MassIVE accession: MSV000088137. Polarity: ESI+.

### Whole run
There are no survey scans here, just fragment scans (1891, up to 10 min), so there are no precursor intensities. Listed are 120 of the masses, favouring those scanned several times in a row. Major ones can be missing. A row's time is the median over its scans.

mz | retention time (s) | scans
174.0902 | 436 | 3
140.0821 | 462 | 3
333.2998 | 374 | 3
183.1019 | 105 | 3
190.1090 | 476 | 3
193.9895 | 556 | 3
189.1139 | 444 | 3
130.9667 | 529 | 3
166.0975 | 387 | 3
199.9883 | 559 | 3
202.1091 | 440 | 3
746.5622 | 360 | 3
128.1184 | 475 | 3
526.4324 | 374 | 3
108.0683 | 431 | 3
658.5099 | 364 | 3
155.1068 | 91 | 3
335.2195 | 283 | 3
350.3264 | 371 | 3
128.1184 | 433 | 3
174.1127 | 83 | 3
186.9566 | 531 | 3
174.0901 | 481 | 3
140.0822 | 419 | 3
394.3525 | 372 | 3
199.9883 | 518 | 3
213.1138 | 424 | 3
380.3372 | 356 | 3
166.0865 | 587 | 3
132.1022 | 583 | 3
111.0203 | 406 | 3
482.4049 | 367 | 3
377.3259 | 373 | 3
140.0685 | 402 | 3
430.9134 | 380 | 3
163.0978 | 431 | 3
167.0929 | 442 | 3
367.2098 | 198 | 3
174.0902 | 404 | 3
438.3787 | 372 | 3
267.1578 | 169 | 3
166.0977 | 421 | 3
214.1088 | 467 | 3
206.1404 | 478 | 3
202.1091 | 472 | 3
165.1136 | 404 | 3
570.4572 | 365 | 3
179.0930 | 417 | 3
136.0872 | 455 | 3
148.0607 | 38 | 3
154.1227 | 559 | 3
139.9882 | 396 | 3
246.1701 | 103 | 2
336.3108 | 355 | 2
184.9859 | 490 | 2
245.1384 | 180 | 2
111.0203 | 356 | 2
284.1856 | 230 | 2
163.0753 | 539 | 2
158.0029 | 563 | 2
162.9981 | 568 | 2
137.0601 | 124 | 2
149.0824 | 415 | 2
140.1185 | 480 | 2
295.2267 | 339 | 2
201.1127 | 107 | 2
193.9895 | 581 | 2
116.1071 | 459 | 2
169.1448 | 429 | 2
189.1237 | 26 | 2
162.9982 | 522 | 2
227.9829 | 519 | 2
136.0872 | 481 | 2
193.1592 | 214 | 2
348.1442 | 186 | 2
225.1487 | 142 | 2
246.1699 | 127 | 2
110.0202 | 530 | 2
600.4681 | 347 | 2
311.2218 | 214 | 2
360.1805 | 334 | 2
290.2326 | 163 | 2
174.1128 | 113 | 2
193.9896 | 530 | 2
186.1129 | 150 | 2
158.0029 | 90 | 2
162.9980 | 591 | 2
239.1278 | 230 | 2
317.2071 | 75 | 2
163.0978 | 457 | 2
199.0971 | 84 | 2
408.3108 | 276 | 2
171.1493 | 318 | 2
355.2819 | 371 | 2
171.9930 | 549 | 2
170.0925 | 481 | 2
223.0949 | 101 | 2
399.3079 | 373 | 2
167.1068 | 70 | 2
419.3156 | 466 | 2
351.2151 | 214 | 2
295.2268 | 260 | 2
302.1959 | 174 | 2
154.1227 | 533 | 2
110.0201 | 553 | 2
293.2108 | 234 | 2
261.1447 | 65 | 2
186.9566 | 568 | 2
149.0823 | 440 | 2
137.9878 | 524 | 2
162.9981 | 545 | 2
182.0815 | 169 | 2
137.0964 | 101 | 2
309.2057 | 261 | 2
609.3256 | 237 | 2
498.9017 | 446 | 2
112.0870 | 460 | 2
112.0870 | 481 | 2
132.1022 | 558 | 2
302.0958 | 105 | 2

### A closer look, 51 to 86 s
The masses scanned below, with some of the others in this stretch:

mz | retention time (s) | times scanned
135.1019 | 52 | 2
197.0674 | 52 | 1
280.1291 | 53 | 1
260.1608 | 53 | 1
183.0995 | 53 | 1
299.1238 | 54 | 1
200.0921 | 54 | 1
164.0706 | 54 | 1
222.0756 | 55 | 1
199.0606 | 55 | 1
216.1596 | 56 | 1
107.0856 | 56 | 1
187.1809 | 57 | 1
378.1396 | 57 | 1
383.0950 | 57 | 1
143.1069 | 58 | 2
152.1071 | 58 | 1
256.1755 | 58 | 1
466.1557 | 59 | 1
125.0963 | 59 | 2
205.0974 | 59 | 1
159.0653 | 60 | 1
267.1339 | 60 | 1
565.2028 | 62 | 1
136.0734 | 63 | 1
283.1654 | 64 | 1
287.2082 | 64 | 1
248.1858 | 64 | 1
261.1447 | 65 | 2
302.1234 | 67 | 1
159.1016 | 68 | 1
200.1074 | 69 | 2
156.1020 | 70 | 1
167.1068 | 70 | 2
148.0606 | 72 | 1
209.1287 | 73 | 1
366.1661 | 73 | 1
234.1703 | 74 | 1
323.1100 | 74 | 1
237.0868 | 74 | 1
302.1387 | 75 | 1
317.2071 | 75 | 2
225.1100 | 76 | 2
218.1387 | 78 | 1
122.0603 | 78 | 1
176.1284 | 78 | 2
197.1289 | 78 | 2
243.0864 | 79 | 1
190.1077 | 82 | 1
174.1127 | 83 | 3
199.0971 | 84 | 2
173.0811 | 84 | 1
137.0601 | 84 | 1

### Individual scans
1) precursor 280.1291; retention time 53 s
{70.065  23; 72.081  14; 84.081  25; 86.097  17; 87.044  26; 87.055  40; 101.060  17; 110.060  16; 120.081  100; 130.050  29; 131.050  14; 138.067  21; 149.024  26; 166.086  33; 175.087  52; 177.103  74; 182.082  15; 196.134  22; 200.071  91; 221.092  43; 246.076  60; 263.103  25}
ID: Level 3: C13H17N3O4 | [M+H]+ | asparaginyl-phenylalanine or isomer | NC(=O)CC(N)C(=O)NC(Cc1ccccc1)C(=O)O.
Assigned peaks:
263.103: C13H15N2O4+ loss of NH3
221.092: C11H13N2O3+ loss of C2H5NO
200.071: C12H10NO2+
177.103: C10H13N2O+
175.087: C10H11N2O+
166.086: C9H12NO2+
149.024: C8H5O3+
131.050: C9H7O+
120.081: C8H10N+
87.055: C3H7N2O+
86.097: C5H12N+
84.081: C5H10N+
72.081: C4H10N+
70.065: C4H8N+

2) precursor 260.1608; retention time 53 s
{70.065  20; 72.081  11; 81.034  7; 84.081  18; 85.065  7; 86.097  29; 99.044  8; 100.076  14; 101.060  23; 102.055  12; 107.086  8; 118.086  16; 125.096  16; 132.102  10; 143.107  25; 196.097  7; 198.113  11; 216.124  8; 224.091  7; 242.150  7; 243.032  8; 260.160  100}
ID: Ion C11H22N3O4+, likely [M+H]+ of C11H21N3O4; structure open.
Assigned peaks:
260.160: C11H22N3O4+ precursor
242.150: C11H20N3O3+ loss of H2O
216.124: C10H18NO4+ loss of CH4N2
198.113: C10H16NO3+ loss of CH6N2O
196.097: C10H14NO3+
143.107: C8H15O2+
132.102: C6H14NO2+
125.096: C8H13O+
118.086: C5H12NO2+
107.086: C8H11+
102.055: C4H8NO2+
101.060: C5H9O2+
100.076: C5H10NO+
99.044: C5H7O2+
86.097: C5H12N+
85.065: C5H9O+
84.081: C5H10N+
81.034: C5H5O+
72.081: C4H10N+
70.065: C4H8N+

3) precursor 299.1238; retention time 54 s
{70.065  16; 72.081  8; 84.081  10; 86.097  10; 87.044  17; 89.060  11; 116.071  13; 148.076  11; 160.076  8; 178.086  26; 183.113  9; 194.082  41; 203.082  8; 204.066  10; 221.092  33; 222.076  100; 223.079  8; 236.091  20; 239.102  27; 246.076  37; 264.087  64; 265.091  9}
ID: Tentative composition C13H19N2O6+.
Structure candidates for C13H15NO6 [M+NH4]+, most likely first:
O=C(O)CCc1cc(O)c2n(c1=O)C(C(=O)O)CCC2 (16%)
not listed (84%)
Assigned peaks:
264.087: C13H14NO5+ loss of H2O + NH3
246.076: C13H12NO4+ loss of 2 H2O + NH3
239.102: C11H15N2O4+ loss of C2H4O2
236.091: C12H14NO4+ loss of CH5NO2
222.076: C11H12NO4+ loss of C2H7NO2
221.092: C11H13N2O3+ loss of C2H6O3
204.066: C11H10NO3+
203.082: C11H11N2O2+
194.082: C10H12NO3+
183.113: C9H15N2O2+
178.086: C10H12NO2+
160.076: C10H10NO+
148.076: C9H10NO+
116.071: C5H10NO2+
89.060: C4H9O2+
87.044: C4H7O2+
86.097: C5H12N+
84.081: C5H10N+
72.081: C4H10N+
70.065: C4H8N+

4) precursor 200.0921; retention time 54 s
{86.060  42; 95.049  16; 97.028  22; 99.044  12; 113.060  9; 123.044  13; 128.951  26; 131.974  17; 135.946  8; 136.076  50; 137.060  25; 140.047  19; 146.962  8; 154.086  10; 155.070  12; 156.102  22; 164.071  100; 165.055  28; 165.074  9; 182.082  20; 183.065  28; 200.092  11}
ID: Composition C9H14NO4+; not identified further.
Assigned peaks:
200.092: C9H14NO4+ precursor
183.065: C9H11O4+ loss of NH3
182.082: C9H12NO3+ loss of H2O
165.055: C9H9O3+ loss of H2O + NH3
164.071: C9H10NO2+ loss of 2 H2O
156.102: C8H14NO2+ loss of CO2
155.070: C8H11O3+ loss of CH3NO
154.086: C8H12NO2+ loss of CH2O2
140.047: C7H8O3+•
137.060: C8H9O2+ loss of CH5NO2
136.076: C8H10NO+ loss of CH2O2 + H2O
123.044: C7H7O2+ loss of C2H7NO2
113.060: C6H9O2+ loss of C3H5NO2
99.044: C5H7O2+
97.028: C5H5O2+
95.049: C6H7O+
86.060: C4H8NO+

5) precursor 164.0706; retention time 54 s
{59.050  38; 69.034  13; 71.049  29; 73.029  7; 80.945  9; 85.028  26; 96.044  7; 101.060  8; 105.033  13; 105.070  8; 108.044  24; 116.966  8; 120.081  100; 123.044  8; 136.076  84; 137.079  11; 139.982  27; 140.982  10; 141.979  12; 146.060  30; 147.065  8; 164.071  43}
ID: Composition C9H10NO2+; not identified further.
Assigned peaks:
164.071: C9H10NO2+ precursor
146.060: C9H8NO+ loss of H2O
136.076: C8H10NO+ loss of CO
123.044: C7H7O2+ loss of C2H3N
120.081: C8H10N+ loss of CO2
108.044: C6H6NO+ loss of C3H4O
105.070: C8H9+ loss of CHNO2
105.033: C7H5O+ loss of C2H5NO
96.044: C5H6NO+ loss of C4H4O
85.028: C4H5O2+ loss of C5H5N
73.029: C3H5O2+ loss of C6H5N
71.049: C4H7O+ loss of C5H3NO
69.034: C4H5O+ loss of C5H5NO
59.050: C3H7O+

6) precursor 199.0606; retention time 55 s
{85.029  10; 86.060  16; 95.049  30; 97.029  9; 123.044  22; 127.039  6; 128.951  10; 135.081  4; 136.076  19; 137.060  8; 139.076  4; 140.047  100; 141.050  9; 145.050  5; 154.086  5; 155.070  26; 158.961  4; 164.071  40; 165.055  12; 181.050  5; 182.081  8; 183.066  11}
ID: Ion C9H11O5+, likely [M+H]+ of C9H10O5; structure open. Likely class: Benzene and substituted derivatives.
Structure candidates for C9H10O5 [M+H]+, most likely first:
Syringic acid, COc1cc(C(=O)O)cc(OC)c1O (15%)
3-Hydroxy-4,5-dimethoxybenzoic acid, COc1cc(C(=O)O)cc(O)c1OC (10%)
not listed (75%)
Assigned peaks:
181.050: C9H9O4+ loss of H2O
155.070: C8H11O3+ loss of CO2
145.050: C6H9O4+ loss of C3H2O
140.047: C7H8O3+•
137.060: C8H9O2+ loss of CH2O3
127.039: C6H7O3+ loss of C3H4O2
123.044: C7H7O2+ loss of C2H4O3
97.029: C5H5O2+
95.049: C6H7O+
85.029: C4H5O2+

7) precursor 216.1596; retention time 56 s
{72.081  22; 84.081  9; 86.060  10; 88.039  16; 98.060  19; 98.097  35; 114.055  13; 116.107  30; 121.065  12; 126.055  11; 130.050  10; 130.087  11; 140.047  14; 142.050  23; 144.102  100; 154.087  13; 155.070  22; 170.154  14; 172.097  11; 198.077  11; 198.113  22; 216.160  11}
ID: Ion C11H22NO3+, likely [M+H]+ of C11H21NO3; structure open.
Assigned peaks:
216.160: C11H22NO3+ precursor
172.097: C8H14NO3+ loss of C3H8
170.154: C10H20NO+ loss of CH2O2
154.087: C8H12NO2+
144.102: C7H14NO2+ loss of C4H8O
130.087: C6H12NO2+ loss of C5H10O
130.050: C5H8NO3+ loss of C6H14
121.065: C8H9O+
116.107: C6H14NO+
114.055: C5H8NO2+
98.097: C6H12N+
98.060: C5H8NO+
88.039: C3H6NO2+
86.060: C4H8NO+
84.081: C5H10N+
72.081: C4H10N+

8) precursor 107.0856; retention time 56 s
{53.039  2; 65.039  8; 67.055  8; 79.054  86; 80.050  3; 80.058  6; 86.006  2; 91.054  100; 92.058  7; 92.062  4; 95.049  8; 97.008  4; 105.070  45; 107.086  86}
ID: Composition C8H11+; not identified further.
Assigned peaks:
107.086: C8H11+ precursor
91.054: C7H7+ loss of CH4
79.054: C6H7+ loss of C2H4
67.055: C5H7+ loss of C3H4
65.039: C5H5+ loss of C3H6

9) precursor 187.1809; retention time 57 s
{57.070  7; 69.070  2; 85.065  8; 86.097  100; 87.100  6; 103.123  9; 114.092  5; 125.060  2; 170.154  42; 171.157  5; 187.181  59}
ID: Ion C10H23N2O+, likely [M+H]+ of C10H22N2O; structure open.
Structure candidates for C10H22N2O [M+H]+, most likely first:
C5:0 Cadaverine, CCCCC(=O)NCCCCCN (in silico) (6%)
N-(5-aminopentyl)-3-methylbutanamide, CC(C)CC(=O)NCCCCCN (in silico) (5%)
not listed (89%)
Assigned peaks:
187.181: C10H23N2O+ precursor
170.154: C10H20NO+ loss of NH3
114.092: C6H12NO+ loss of C4H11N
103.123: C5H15N2+ loss of C5H8O
86.097: C5H12N+
85.065: C5H9O+
57.070: C4H9+

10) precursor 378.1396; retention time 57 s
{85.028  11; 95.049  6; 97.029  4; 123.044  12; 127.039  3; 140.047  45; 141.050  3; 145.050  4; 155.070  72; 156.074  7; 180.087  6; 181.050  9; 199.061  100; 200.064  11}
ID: Glucosyringic acid, COc1cc(C(=O)O)cc(OC)c1OC1OC(CO)C(O)C(O)C1O or a close isomer (C15H20O10, [M+NH4]+).
Structure candidates for C15H20O10 [M+NH4]+, most likely first:
Glucosyringic acid, COc1cc(C(=O)O)cc(OC)c1OC1OC(CO)C(O)C(O)C1O (40%)
Benzoic acid + 1O, 2MeO, O-Hex, COc1cc(C(=O)OC2OC(CO)C(O)C(O)C2O)cc(OC)c1O (12%)
not listed (48%)
Assigned peaks:
199.061: C9H11O5+
181.050: C9H9O4+
180.087: C6H14NO5+
155.070: C8H11O3+
145.050: C6H9O4+
140.047: C7H8O3+•
123.044: C7H7O2+
95.049: C6H7O+
85.028: C4H5O2+

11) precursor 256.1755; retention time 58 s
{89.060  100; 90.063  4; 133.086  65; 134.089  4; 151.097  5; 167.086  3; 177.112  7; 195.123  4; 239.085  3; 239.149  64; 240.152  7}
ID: Best structure, with high confidence: pentaethylene glycol, OCCOCCOCCOCCOCCO (C10H22O6, [M+NH4]+). Likely class: Organooxygen compounds.
Structure candidates for C10H22O6 [M+NH4]+, most likely first:
pentaethylene glycol, OCCOCCOCCOCCOCCO (91%)
not listed (9%)
Assigned peaks:
239.149: C10H23O6+ loss of NH3
177.112: C8H17O4+ (piece *CCOCCOCCOCCO)
151.097: C6H15O4+ (piece *OCCOCCOCCO)
133.086: C6H13O3+ (piece *CCOCCOCCO)
89.060: C4H9O2+ (piece *CCOCCO)

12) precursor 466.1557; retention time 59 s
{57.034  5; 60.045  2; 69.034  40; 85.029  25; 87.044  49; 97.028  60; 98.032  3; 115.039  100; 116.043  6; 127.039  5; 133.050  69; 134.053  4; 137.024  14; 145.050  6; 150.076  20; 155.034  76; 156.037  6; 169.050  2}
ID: Composition C18H28NO13+; not identified further.
Assigned peaks:
155.034: C7H7O4+
150.076: C5H12NO4+
145.050: C6H9O4+
137.024: C7H5O3+
133.050: C5H9O4+
127.039: C6H7O3+
115.039: C5H7O3+
97.028: C5H5O2+
87.044: C4H7O2+
85.029: C4H5O2+
69.034: C4H5O+
57.034: C3H5O+

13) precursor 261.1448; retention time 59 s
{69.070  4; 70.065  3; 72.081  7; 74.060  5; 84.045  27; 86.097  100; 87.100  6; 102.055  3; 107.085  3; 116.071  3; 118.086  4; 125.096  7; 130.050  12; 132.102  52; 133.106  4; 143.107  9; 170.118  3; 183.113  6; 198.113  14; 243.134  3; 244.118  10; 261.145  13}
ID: Level 3: C11H20N2O5 | [M+H]+ | gamma-Glutamylleucine or isomer | C(C)(C)CC(NC(=O)CCC(N)C(=O)O)C(=O)O.
Assigned peaks:
261.145: C11H21N2O5+ precursor
244.118: C11H18NO5+ loss of NH3
243.134: C11H19N2O4+ loss of H2O
198.113: C10H16NO3+ loss of CH5NO2
170.118: C9H16NO2+ loss of C2H5NO3
132.102: C6H14NO2+
130.050: C5H8NO3+
102.055: C4H8NO2+
86.097: C5H12N+
84.045: C4H6NO+

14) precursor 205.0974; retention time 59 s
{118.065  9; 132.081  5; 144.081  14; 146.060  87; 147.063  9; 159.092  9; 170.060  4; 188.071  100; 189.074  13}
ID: Putatively Tryptophan (C11H12N2O2, [M+H]+): NC(Cc1c[nH]c2ccccc12)C(=O)O Ambiguous: O=C(O)CNCc1c[nH]c2ccccc12 fits too.
Assigned peaks:
188.071: C11H10NO2+ loss of NH3
170.060: C11H8NO+ loss of H2O + NH3
159.092: C10H11N2+ loss of CH2O2
146.060: C9H8NO+ loss of C2H5NO
144.081: C10H10N+ loss of CH3NO2
132.081: C9H10N+ loss of C2H3NO2
118.065: C8H8N+ loss of C3H5NO2

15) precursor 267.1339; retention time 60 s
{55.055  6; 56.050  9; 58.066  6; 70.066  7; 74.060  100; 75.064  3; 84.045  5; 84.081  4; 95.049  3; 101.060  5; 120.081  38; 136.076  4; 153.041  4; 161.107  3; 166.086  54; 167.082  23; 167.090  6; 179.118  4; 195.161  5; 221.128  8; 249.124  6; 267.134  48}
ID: Formula C13H18N2O4, ion [M+H]+. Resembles H-Thr-Phe-OH (CC(O)C(N)C(=O)NC(Cc1ccccc1)C(=O)O) but not peak for peak; possibly an isomer.
Assigned peaks:
267.134: C13H19N2O4+ precursor
249.124: C13H17N2O3+ loss of H2O
221.128: C12H17N2O2+ loss of CH2O2
166.086: C9H12NO2+
136.076: C8H10NO+
120.081: C8H10N+
84.081: C5H10N+
84.045: C4H6NO+
74.060: C3H8NO+
70.066: C4H8N+
58.066: C3H8N+
56.050: C3H6N+

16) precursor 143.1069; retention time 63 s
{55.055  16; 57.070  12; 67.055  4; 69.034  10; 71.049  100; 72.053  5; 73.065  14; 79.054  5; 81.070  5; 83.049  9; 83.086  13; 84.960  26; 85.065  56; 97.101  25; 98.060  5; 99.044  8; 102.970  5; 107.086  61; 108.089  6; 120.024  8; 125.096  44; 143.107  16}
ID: Ion C8H15O2+, likely [M+H]+ of C8H14O2; structure open.
Assigned peaks:
143.107: C8H15O2+ precursor
125.096: C8H13O+ loss of H2O
107.086: C8H11+ loss of 2 H2O
99.044: C5H7O2+ loss of C3H8
97.101: C7H13+ loss of CH2O2
85.065: C5H9O+ loss of C3H6O
83.086: C6H11+ loss of C2H4O2
83.049: C5H7O+ loss of C3H8O
81.070: C6H9+ loss of C2H6O2
79.054: C6H7+
73.065: C4H9O+ loss of C4H6O
71.049: C4H7O+ loss of C4H8O
69.034: C4H5O+ loss of C4H10O
67.055: C5H7+ loss of C3H8O2
57.070: C4H9+ loss of C4H6O2
55.055: C4H7+ loss of C4H8O2

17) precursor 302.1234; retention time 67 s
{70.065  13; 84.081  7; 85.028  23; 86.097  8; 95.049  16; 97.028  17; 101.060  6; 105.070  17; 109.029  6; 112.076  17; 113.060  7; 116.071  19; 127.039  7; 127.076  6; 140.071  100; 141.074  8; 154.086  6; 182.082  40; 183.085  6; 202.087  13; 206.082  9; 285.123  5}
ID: Composition C13H20NO7+; not identified further.
Assigned peaks:
206.082: C11H12NO3+
202.087: C12H12NO2+
182.082: C9H12NO3+
154.086: C8H12NO2+
140.071: C7H10NO2+
127.076: C7H11O2+
127.039: C6H7O3+
116.071: C5H10NO2+
113.060: C6H9O2+
112.076: C6H10NO+
109.029: C6H5O2+
105.070: C8H9+
101.060: C5H9O2+
97.028: C5H5O2+
95.049: C6H7O+
86.097: C5H12N+
85.028: C4H5O2+
84.081: C5H10N+
70.065: C4H8N+

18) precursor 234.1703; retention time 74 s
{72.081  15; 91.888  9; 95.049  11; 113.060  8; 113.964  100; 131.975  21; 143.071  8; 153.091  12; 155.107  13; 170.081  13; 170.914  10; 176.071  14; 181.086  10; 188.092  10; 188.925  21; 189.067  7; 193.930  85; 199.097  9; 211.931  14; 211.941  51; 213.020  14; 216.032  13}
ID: Tentative composition C11H24NO4+. This ion alone may not settle the call. Much of the strong signal is not assigned to this ion.

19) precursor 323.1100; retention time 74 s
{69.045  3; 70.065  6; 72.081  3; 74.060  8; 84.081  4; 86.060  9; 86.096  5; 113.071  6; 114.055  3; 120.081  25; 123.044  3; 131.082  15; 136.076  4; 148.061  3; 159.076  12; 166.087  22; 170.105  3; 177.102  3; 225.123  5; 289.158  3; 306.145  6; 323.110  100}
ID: Ranked ion formulas (unconfirmed): C12H15N6O5+, score 0.43. Fragments with one fitting formula: 166.087 C9H12NO2+, 159.076 C6H11N2O3+, 136.076 C8H10NO+, 131.082 C5H11N2O2+, 123.044 C7H7O2+, 120.081 C8H10N+, 114.055 C5H8NO2+, 113.071 C5H9N2O+, 86.096 C5H12N+, 86.060 C4H8NO+, 84.081 C5H10N+, 74.060 C3H8NO+, 72.081 C4H10N+, 70.065 C4H8N+, 69.045 C3H5N2+. Possible markers: 136.076 (tyrosine immonium), 120.081 (phenylalanine immonium), 86.096 (leucine or isoleucine immonium).

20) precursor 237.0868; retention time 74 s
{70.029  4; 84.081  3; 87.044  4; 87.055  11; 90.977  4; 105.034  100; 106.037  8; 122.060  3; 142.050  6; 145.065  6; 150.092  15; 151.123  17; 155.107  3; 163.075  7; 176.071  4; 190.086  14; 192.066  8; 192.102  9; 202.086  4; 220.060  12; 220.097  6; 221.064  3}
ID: Ion C11H13N2O4+, likely [M+H]+ of C11H12N2O4; structure open.
Structure candidates for C11H12N2O4 [M+H]+, most likely first:
2-Benzoylamino-succinamic acid, NC(=O)CC(NC(=O)c1ccccc1)C(=O)O (44%)
not listed (56%)
Assigned peaks:
220.060: C11H10NO4+ loss of NH3
192.066: C10H10NO3+ loss of CH3NO
163.075: C10H11O2+ loss of CH2N2O2
150.092: C9H12NO+ loss of C2HNO3
145.065: C10H9O+ loss of CH4N2O3
142.050: C6H8NO3+ loss of C5H5NO
105.034: C7H5O+
87.055: C3H7N2O+

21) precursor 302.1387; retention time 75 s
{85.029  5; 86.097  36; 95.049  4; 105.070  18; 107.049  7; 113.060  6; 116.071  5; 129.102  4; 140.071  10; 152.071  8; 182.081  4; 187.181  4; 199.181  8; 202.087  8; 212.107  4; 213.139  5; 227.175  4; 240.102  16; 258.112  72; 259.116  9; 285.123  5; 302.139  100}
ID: Composition C17H20NO4+; not identified further.
Assigned peaks:
302.139: C17H20NO4+ precursor
258.112: C15H16NO3+ loss of C2H4O
240.102: C15H14NO2+ loss of C2H6O2
212.107: C14H14NO+ loss of C3H6O3
202.087: C12H12NO2+
182.081: C9H12NO3+
152.071: C8H10NO2+
140.071: C7H10NO2+
116.071: C5H10NO2+
113.060: C6H9O2+
107.049: C7H7O+
105.070: C8H9+
95.049: C6H7O+
86.097: C5H12N+
85.029: C4H5O2+

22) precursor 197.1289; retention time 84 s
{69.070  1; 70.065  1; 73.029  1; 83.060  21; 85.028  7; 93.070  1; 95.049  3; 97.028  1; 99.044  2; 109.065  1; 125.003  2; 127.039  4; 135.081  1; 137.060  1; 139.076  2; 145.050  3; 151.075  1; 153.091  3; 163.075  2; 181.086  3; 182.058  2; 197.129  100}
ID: Ranked ion formulas (unconfirmed): C10H17N2O2+, score 0.44. Fragments with one fitting formula: 153.091 C9H13O2+, 151.075 C9H11O2+, 139.076 C8H11O2+, 137.060 C8H9O2+, 135.081 C9H11O+, 109.065 C7H9O+, 99.044 C5H7O2+, 97.028 C5H5O2+, 95.049 C6H7O+, 93.070 C7H9+, 85.028 C4H5O2+, 83.060 C4H7N2+, 73.029 C3H5O2+, 70.065 C4H8N+, 69.070 C5H9+.

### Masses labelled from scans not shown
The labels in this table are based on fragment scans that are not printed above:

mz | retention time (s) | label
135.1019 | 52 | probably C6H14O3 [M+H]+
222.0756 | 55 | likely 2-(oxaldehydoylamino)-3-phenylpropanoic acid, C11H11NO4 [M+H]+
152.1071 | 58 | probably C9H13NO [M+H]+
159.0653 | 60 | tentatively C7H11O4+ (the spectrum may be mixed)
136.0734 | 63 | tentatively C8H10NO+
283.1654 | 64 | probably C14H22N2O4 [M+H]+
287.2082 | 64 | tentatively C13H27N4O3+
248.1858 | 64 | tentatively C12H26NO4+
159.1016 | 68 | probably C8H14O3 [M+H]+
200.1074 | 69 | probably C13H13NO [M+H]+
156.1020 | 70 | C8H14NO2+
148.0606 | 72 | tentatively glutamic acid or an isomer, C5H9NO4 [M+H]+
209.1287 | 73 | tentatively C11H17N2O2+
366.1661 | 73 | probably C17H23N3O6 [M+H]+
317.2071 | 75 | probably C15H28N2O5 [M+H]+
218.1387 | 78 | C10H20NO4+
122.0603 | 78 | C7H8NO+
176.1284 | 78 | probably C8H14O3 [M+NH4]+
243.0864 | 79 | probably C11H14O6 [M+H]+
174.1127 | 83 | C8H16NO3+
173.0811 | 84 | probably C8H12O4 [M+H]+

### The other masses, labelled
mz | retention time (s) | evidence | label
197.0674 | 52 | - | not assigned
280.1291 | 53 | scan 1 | tentatively asparaginyl-phenylalanine or an isomer, C13H17N3O4 [M+H]+
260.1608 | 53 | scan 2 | probably C11H21N3O4 [M+H]+
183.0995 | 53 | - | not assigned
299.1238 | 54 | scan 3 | tentatively C13H19N2O6+
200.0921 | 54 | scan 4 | C9H14NO4+
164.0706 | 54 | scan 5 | C9H10NO2+
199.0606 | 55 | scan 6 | probably C9H10O5 [M+H]+
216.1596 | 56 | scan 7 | probably C11H21NO3 [M+H]+
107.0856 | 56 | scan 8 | C8H11+
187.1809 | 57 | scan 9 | probably C10H22N2O [M+H]+
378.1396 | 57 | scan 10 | Glucosyringic acid or an isomer, C15H20O10 [M+NH4]+
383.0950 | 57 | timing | probably [M+Na]+ of the molecule that gives 378.1396 (Glucosyringic acid or an isomer)
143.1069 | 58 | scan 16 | probably C8H14O2 [M+H]+
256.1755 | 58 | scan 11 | pentaethylene glycol, C10H22O6 [M+NH4]+, usually a lab contaminant
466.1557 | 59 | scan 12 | C18H28NO13+
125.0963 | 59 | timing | probably [M+H-H2O]+ of the molecule that gives 143.1069 (C8H14O2)
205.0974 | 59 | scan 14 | putatively Tryptophan or an isomer, C11H12N2O2 [M+H]+
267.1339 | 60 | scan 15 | tentatively H-Thr-Phe-OH or an isomer, C13H18N2O4 [M+H]+
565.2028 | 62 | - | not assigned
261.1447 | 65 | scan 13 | tentatively gamma-Glutamylleucine or an isomer, C11H20N2O5 [M+H]+
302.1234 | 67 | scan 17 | C13H20NO7+
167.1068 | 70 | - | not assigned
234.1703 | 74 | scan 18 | tentatively C11H24NO4+ (the spectrum may be mixed)
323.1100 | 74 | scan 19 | not assigned
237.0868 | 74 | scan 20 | probably C11H12N2O4 [M+H]+
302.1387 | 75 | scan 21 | C17H20NO4+
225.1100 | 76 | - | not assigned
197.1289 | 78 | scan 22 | not assigned
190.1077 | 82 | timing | probably [M+NH4]+ of the molecule that gives 173.0811 (C8H12O4)
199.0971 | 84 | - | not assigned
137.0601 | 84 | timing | probably [M+H-2H2O]+ of the molecule that gives 173.0811 (C8H12O4)

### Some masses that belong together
- At 57 s, 2 masses probably come from one molecule, Glucosyringic acid or an isomer (C15H20O10): 378.1396 [M+NH4]+ and 383.0950 [M+Na]+.
- At 58 s, 2 masses probably come from one molecule, C8H14O2: 143.1069 [M+H]+ and 125.0963 [M+H-H2O]+.
- At 84 s, 3 masses probably come from one molecule, C8H12O4: 173.0811 [M+H]+, 190.1077 [M+NH4]+ and 137.0601 [M+H-2H2O]+.